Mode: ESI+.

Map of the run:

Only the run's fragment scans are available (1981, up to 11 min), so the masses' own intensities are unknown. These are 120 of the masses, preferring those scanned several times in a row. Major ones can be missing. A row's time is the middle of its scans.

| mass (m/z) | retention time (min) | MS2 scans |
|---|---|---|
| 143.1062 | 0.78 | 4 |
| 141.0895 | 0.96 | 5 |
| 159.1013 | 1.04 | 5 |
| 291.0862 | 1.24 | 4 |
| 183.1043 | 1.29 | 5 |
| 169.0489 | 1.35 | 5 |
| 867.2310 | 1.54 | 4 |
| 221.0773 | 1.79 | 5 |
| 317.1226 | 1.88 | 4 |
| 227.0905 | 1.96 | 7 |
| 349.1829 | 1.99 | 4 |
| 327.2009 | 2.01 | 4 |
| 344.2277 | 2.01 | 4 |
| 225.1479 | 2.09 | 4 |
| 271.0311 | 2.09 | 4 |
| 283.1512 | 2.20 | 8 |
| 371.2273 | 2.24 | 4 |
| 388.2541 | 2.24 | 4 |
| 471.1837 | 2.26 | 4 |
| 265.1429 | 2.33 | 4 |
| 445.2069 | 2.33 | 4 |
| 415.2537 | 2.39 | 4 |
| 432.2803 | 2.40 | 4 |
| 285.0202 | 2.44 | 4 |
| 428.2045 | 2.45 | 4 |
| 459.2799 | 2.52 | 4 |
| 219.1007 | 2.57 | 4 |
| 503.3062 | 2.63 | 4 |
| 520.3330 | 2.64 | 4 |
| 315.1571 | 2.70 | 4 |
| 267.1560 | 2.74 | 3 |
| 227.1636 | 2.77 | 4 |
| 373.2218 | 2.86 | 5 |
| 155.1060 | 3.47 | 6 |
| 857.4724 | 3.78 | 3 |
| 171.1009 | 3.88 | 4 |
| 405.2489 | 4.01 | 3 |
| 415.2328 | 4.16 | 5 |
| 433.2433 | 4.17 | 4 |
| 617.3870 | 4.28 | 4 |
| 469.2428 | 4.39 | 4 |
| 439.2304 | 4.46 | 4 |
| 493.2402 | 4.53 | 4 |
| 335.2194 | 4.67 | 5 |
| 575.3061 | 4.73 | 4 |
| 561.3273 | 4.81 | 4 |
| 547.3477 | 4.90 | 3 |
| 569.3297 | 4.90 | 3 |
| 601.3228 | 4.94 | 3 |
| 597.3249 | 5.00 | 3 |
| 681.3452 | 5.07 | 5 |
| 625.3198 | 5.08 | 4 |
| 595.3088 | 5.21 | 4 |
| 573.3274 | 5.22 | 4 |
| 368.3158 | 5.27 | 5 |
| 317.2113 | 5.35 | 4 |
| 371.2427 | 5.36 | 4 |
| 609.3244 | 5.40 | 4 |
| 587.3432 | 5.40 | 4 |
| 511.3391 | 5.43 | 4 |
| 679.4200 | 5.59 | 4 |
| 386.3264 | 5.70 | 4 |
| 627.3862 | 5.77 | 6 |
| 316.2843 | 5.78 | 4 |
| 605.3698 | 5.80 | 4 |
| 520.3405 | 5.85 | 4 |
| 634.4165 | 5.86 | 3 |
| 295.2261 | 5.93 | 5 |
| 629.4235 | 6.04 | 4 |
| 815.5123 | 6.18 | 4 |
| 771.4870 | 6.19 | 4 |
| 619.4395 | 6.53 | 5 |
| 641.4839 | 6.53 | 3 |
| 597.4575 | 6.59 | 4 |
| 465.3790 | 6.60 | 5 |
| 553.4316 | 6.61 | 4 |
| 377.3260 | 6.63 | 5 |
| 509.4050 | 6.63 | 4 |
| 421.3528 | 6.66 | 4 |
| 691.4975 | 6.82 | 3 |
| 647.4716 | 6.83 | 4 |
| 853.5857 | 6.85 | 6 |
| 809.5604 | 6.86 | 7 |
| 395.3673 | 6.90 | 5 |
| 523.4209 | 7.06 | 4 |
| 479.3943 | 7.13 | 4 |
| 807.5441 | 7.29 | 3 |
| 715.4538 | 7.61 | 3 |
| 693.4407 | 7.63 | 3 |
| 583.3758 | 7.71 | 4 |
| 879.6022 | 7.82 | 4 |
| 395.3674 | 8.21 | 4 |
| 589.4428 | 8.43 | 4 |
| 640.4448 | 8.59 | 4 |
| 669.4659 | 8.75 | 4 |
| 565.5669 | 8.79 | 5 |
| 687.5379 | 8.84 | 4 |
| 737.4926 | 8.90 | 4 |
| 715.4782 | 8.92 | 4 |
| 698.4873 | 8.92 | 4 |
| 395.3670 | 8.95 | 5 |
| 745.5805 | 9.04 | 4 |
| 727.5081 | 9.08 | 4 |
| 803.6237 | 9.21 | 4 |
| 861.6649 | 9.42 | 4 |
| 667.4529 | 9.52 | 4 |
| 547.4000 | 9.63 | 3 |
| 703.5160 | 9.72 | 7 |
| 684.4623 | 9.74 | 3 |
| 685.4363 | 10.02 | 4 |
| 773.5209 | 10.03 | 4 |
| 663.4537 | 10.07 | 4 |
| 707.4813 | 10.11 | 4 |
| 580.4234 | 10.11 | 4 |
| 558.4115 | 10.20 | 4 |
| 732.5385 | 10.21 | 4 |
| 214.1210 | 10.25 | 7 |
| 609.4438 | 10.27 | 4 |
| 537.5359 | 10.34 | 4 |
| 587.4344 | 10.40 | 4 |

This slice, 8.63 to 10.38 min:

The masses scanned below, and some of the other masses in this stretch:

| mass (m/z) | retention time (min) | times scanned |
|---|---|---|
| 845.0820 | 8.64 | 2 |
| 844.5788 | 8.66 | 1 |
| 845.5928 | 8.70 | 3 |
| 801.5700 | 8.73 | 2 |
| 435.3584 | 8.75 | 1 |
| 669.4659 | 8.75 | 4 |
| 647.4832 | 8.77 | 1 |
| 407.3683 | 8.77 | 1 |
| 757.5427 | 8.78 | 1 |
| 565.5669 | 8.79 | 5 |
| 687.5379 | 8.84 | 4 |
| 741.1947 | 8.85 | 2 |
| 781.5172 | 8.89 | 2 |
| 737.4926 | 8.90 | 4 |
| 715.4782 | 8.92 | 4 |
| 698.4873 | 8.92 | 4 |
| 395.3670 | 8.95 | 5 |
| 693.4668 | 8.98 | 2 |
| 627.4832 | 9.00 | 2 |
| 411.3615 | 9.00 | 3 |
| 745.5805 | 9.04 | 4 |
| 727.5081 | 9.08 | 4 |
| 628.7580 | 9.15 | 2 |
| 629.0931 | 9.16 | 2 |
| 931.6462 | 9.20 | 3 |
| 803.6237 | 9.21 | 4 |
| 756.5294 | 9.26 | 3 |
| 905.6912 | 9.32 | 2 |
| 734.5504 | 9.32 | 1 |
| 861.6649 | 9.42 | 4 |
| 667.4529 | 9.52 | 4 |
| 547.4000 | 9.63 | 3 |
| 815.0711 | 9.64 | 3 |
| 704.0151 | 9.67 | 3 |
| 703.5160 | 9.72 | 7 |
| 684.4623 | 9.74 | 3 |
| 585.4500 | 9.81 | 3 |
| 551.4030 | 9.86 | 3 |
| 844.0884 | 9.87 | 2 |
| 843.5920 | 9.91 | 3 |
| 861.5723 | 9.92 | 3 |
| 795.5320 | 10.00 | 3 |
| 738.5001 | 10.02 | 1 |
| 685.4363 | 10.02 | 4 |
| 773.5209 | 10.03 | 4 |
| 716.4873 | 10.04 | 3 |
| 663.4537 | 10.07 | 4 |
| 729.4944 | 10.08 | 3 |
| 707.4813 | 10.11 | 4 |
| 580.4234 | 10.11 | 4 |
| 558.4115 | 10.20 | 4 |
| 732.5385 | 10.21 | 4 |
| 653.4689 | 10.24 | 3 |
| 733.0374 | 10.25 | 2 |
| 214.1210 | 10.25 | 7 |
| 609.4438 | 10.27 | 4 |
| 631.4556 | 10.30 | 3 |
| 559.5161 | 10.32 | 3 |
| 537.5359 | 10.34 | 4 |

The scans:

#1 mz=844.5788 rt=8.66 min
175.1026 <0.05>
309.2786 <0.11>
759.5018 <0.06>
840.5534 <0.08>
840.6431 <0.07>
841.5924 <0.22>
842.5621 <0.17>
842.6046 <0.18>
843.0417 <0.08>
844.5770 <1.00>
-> Tentative composition C47H84NNaO8P+. This ion alone may not settle the call.

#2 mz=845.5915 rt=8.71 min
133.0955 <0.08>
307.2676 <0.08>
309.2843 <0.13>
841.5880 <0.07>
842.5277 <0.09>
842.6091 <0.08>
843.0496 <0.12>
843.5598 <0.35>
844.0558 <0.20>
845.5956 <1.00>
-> Tentative composition C44H86NaO13+. This scan alone may not settle the call.

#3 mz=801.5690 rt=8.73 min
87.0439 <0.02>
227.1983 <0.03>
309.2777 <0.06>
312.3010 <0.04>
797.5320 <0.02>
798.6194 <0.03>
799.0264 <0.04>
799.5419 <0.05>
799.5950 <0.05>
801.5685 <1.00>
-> Tentative composition C42H82NaO12+. This scan alone may not settle the call.

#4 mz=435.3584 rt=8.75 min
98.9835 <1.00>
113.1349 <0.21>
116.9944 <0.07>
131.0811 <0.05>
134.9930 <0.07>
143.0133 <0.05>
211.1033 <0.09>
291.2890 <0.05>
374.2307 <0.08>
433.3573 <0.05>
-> Tentatively Tris(2-ethylhexyl)phosphate, CCCCC(CC)COP(=O)(OCC(CC)CCCC)OCC(CC)CCCC or a related isomer (C24H51O4P, [M+H]+). Confidence 0.57. Likely class: Organic phosphoric acids and derivatives.
Assigned peaks:
98.9835: H4O4P+
Chance of each structure for C24H51O4P [M+H]+:
Tris(2-ethylhexyl)phosphate, CCCCC(CC)COP(=O)(OCC(CC)CCCC)OCC(CC)CCCC 0.33
trioctyl phosphate, CCCCCCCCOP(=O)(OCCCCCCCC)OCCCCCCCC 0.04
other 0.63

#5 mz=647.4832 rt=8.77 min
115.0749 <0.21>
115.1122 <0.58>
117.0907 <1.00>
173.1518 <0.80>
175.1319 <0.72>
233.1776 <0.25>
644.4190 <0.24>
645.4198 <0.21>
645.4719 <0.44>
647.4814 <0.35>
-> Small ions: 117.0907 C6H13O2+, 115.0749 C6H11O2+.

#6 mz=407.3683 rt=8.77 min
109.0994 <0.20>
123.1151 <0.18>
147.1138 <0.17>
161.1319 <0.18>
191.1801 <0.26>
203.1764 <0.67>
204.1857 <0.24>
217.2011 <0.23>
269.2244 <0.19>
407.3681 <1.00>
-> Small ions: 161.1319 C12H17+.

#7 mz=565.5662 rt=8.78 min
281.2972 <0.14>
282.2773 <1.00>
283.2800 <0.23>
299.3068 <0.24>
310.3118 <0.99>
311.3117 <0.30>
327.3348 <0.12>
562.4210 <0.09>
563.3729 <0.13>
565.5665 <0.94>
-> Composition C36H73N2O2+; not identified further. This scan alone may not settle the call.

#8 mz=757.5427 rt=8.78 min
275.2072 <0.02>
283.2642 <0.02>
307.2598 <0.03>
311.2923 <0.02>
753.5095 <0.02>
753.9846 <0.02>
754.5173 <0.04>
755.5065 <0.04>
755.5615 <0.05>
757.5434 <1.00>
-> Tentative composition C40H78NaO11+. This ion alone may not settle the call.

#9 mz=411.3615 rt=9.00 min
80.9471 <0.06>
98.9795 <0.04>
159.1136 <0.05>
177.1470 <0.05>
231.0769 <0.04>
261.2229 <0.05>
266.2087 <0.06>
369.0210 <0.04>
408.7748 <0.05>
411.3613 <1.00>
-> Tentative composition C29H47O+. This scan alone may not settle the call.

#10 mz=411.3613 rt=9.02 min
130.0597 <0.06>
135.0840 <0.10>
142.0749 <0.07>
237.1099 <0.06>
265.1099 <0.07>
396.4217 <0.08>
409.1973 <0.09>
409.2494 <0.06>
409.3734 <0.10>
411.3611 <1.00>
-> Composition C29H47O+; not identified further. This scan alone may not settle the call.

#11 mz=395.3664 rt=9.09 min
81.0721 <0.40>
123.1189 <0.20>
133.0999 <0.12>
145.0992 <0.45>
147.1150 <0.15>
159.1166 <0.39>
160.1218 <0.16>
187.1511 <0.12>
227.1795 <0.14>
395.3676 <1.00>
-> Tentative composition C29H47+.

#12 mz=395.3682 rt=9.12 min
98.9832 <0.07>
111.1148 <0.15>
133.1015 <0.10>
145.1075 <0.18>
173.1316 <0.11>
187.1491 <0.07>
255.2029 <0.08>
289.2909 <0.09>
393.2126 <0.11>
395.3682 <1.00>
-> Small ions: 173.1316 C13H17+, 145.1075 C5H13N4O+.

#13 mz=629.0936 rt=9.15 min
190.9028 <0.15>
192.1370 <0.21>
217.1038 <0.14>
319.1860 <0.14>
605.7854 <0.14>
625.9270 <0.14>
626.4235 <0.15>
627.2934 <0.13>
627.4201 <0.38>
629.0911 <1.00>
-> Not annotated.

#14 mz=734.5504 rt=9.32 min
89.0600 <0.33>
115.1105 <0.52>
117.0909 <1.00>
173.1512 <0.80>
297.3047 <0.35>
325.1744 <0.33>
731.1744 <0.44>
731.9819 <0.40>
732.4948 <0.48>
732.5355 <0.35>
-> Small ions: 117.0909 C6H13O2+.

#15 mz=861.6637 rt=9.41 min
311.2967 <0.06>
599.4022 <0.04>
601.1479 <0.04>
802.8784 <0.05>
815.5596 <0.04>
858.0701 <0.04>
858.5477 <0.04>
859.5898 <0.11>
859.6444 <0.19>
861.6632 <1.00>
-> Not annotated.

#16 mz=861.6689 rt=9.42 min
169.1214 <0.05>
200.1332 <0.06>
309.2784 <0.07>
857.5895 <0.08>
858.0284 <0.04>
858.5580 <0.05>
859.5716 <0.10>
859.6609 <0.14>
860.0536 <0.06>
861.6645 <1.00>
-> Small ions: 169.1214 C10H17O2+.

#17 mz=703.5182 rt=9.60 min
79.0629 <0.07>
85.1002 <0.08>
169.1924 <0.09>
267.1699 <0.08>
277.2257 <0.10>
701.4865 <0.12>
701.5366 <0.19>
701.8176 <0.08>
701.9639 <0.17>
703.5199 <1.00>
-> Small ions: 85.1002 C6H13+.

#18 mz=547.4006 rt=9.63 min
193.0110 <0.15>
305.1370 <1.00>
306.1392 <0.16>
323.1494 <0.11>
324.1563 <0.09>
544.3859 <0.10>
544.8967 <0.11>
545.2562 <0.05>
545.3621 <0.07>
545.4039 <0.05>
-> Ion C33H55O6+, likely [M+H]+ of C33H54O6; structure open. This scan alone may not settle the call. Confidence 0.78.
Assigned peaks:
305.1370: C17H21O5+
Chance of each structure for C33H54O6 [M+H]+:
Tris(2-ethylhexyl)trimellitate, CCCCC(CC)COC(=O)c1ccc(C(=O)OCC(CC)CCCC)c(C(=O)OCC(CC)CCCC)c1 0.29
trioctyl benzene-1,2,4-tricarboxylate, CCCCCCCCOC(=O)c1ccc(C(=O)OCCCCCCCC)c(C(=O)OCCCCCCCC)c1 0.21
other 0.50

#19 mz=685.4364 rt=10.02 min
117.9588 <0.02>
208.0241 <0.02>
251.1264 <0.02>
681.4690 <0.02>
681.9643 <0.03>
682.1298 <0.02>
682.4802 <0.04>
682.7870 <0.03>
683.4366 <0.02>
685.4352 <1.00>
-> Composition C42H63NaO4P+; not identified further. This ion alone may not settle the call.

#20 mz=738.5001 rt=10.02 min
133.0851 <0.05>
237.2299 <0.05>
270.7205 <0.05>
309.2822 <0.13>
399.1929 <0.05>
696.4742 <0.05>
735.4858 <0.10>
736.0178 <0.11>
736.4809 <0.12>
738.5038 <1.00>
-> Small ions: 133.0851 C6H13O3+. Often a marker: 133.0851 (polyethylene glycol unit); isomers are possible.

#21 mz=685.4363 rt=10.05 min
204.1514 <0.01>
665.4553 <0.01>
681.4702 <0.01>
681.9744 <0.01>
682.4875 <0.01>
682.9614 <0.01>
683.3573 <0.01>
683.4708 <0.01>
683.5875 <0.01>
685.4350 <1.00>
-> Composition C42H63NaO4P+; not identified further. This ion alone may not settle the call.

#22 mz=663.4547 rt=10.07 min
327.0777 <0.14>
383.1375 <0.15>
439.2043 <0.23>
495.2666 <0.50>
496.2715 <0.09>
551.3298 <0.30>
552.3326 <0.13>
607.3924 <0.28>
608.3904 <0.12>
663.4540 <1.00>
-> Composition C42H64O4P+; not identified further. This scan alone may not settle the call.

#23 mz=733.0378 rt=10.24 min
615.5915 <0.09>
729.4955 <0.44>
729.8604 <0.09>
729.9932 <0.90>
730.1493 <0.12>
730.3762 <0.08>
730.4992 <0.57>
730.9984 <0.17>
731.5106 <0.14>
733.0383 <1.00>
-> Unknown.

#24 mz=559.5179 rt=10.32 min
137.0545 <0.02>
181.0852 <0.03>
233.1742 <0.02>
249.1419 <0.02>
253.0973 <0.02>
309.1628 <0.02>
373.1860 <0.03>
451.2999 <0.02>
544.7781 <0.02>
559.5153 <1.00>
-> Tentative composition C34H68N2NaO2+. This ion alone may not settle the call.

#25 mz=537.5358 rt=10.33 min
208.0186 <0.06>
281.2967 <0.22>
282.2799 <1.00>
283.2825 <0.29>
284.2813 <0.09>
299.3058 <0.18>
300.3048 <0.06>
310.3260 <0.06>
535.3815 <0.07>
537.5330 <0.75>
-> Tentative composition C34H69N2O2+.

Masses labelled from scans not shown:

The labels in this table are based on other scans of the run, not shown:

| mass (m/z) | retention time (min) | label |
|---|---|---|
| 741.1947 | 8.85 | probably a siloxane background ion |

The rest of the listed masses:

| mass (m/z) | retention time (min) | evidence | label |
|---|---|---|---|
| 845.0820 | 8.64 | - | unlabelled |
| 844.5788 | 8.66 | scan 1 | tentatively C47H84NNaO8P+ |
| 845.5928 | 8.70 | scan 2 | tentatively C44H86NaO13+ |
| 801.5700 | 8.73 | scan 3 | tentatively C42H82NaO12+ |
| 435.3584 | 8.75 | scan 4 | tentatively Tris(2-ethylhexyl)phosphate or an isomer, C24H51O4P [M+H]+, usually a lab contaminant |
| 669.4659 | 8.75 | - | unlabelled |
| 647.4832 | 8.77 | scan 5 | unlabelled |
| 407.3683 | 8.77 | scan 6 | unlabelled |
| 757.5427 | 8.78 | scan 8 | tentatively C40H78NaO11+ |
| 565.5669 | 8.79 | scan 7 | probably C36H73N2O2+ |
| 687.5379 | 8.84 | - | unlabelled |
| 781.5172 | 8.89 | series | likely an ethoxylated polymer, one of a series with steps of C2H4O |
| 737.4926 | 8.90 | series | likely an ethoxylated polymer, one of a series with steps of C2H4O |
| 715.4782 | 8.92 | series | likely an ethoxylated polymer, one of a series with steps of C2H4O |
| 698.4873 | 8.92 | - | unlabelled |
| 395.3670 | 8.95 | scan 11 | tentatively C29H47+ |
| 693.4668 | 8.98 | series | likely an ethoxylated polymer, one of a series with steps of C2H4O |
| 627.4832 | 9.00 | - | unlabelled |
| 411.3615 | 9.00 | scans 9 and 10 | tentatively C29H47O+ |
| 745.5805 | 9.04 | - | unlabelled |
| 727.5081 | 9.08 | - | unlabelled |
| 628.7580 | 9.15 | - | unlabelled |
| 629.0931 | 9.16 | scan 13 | unlabelled |
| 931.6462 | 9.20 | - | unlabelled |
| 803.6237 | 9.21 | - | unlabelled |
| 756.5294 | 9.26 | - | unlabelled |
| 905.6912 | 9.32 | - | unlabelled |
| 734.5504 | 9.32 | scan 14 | unlabelled |
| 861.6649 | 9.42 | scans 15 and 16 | unlabelled |
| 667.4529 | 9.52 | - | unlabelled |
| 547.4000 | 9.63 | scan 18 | probably C33H54O6 [M+H]+ |
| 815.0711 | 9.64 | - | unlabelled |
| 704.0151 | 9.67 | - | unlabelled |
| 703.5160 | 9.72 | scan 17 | unlabelled |
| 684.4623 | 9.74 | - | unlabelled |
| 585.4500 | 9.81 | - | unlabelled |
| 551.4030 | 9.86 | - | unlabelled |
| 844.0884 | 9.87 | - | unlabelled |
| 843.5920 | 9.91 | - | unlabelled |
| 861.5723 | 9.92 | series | likely an ethoxylated polymer, one of a series with steps of C2H4O |
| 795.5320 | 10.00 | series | likely an ethoxylated polymer, one of a series with steps of C2H4O |
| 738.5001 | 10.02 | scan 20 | unlabelled |
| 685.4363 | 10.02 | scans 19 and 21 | probably C42H63NaO4P+ |
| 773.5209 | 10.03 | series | likely an ethoxylated polymer, one of a series with steps of C2H4O |
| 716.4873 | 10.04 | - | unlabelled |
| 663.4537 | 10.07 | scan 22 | probably C42H64O4P+ |
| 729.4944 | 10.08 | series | likely an ethoxylated polymer, one of a series with steps of C2H4O |
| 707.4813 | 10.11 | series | likely an ethoxylated polymer, one of a series with steps of C2H4O |
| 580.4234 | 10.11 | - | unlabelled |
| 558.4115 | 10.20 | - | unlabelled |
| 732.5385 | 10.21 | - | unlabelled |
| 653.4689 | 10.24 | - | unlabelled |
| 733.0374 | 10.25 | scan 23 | unlabelled |
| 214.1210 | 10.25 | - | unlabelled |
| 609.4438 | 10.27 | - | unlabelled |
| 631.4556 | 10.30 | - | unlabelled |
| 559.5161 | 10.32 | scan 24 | tentatively C34H68N2NaO2+ |
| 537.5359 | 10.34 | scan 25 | tentatively C34H69N2O2+ |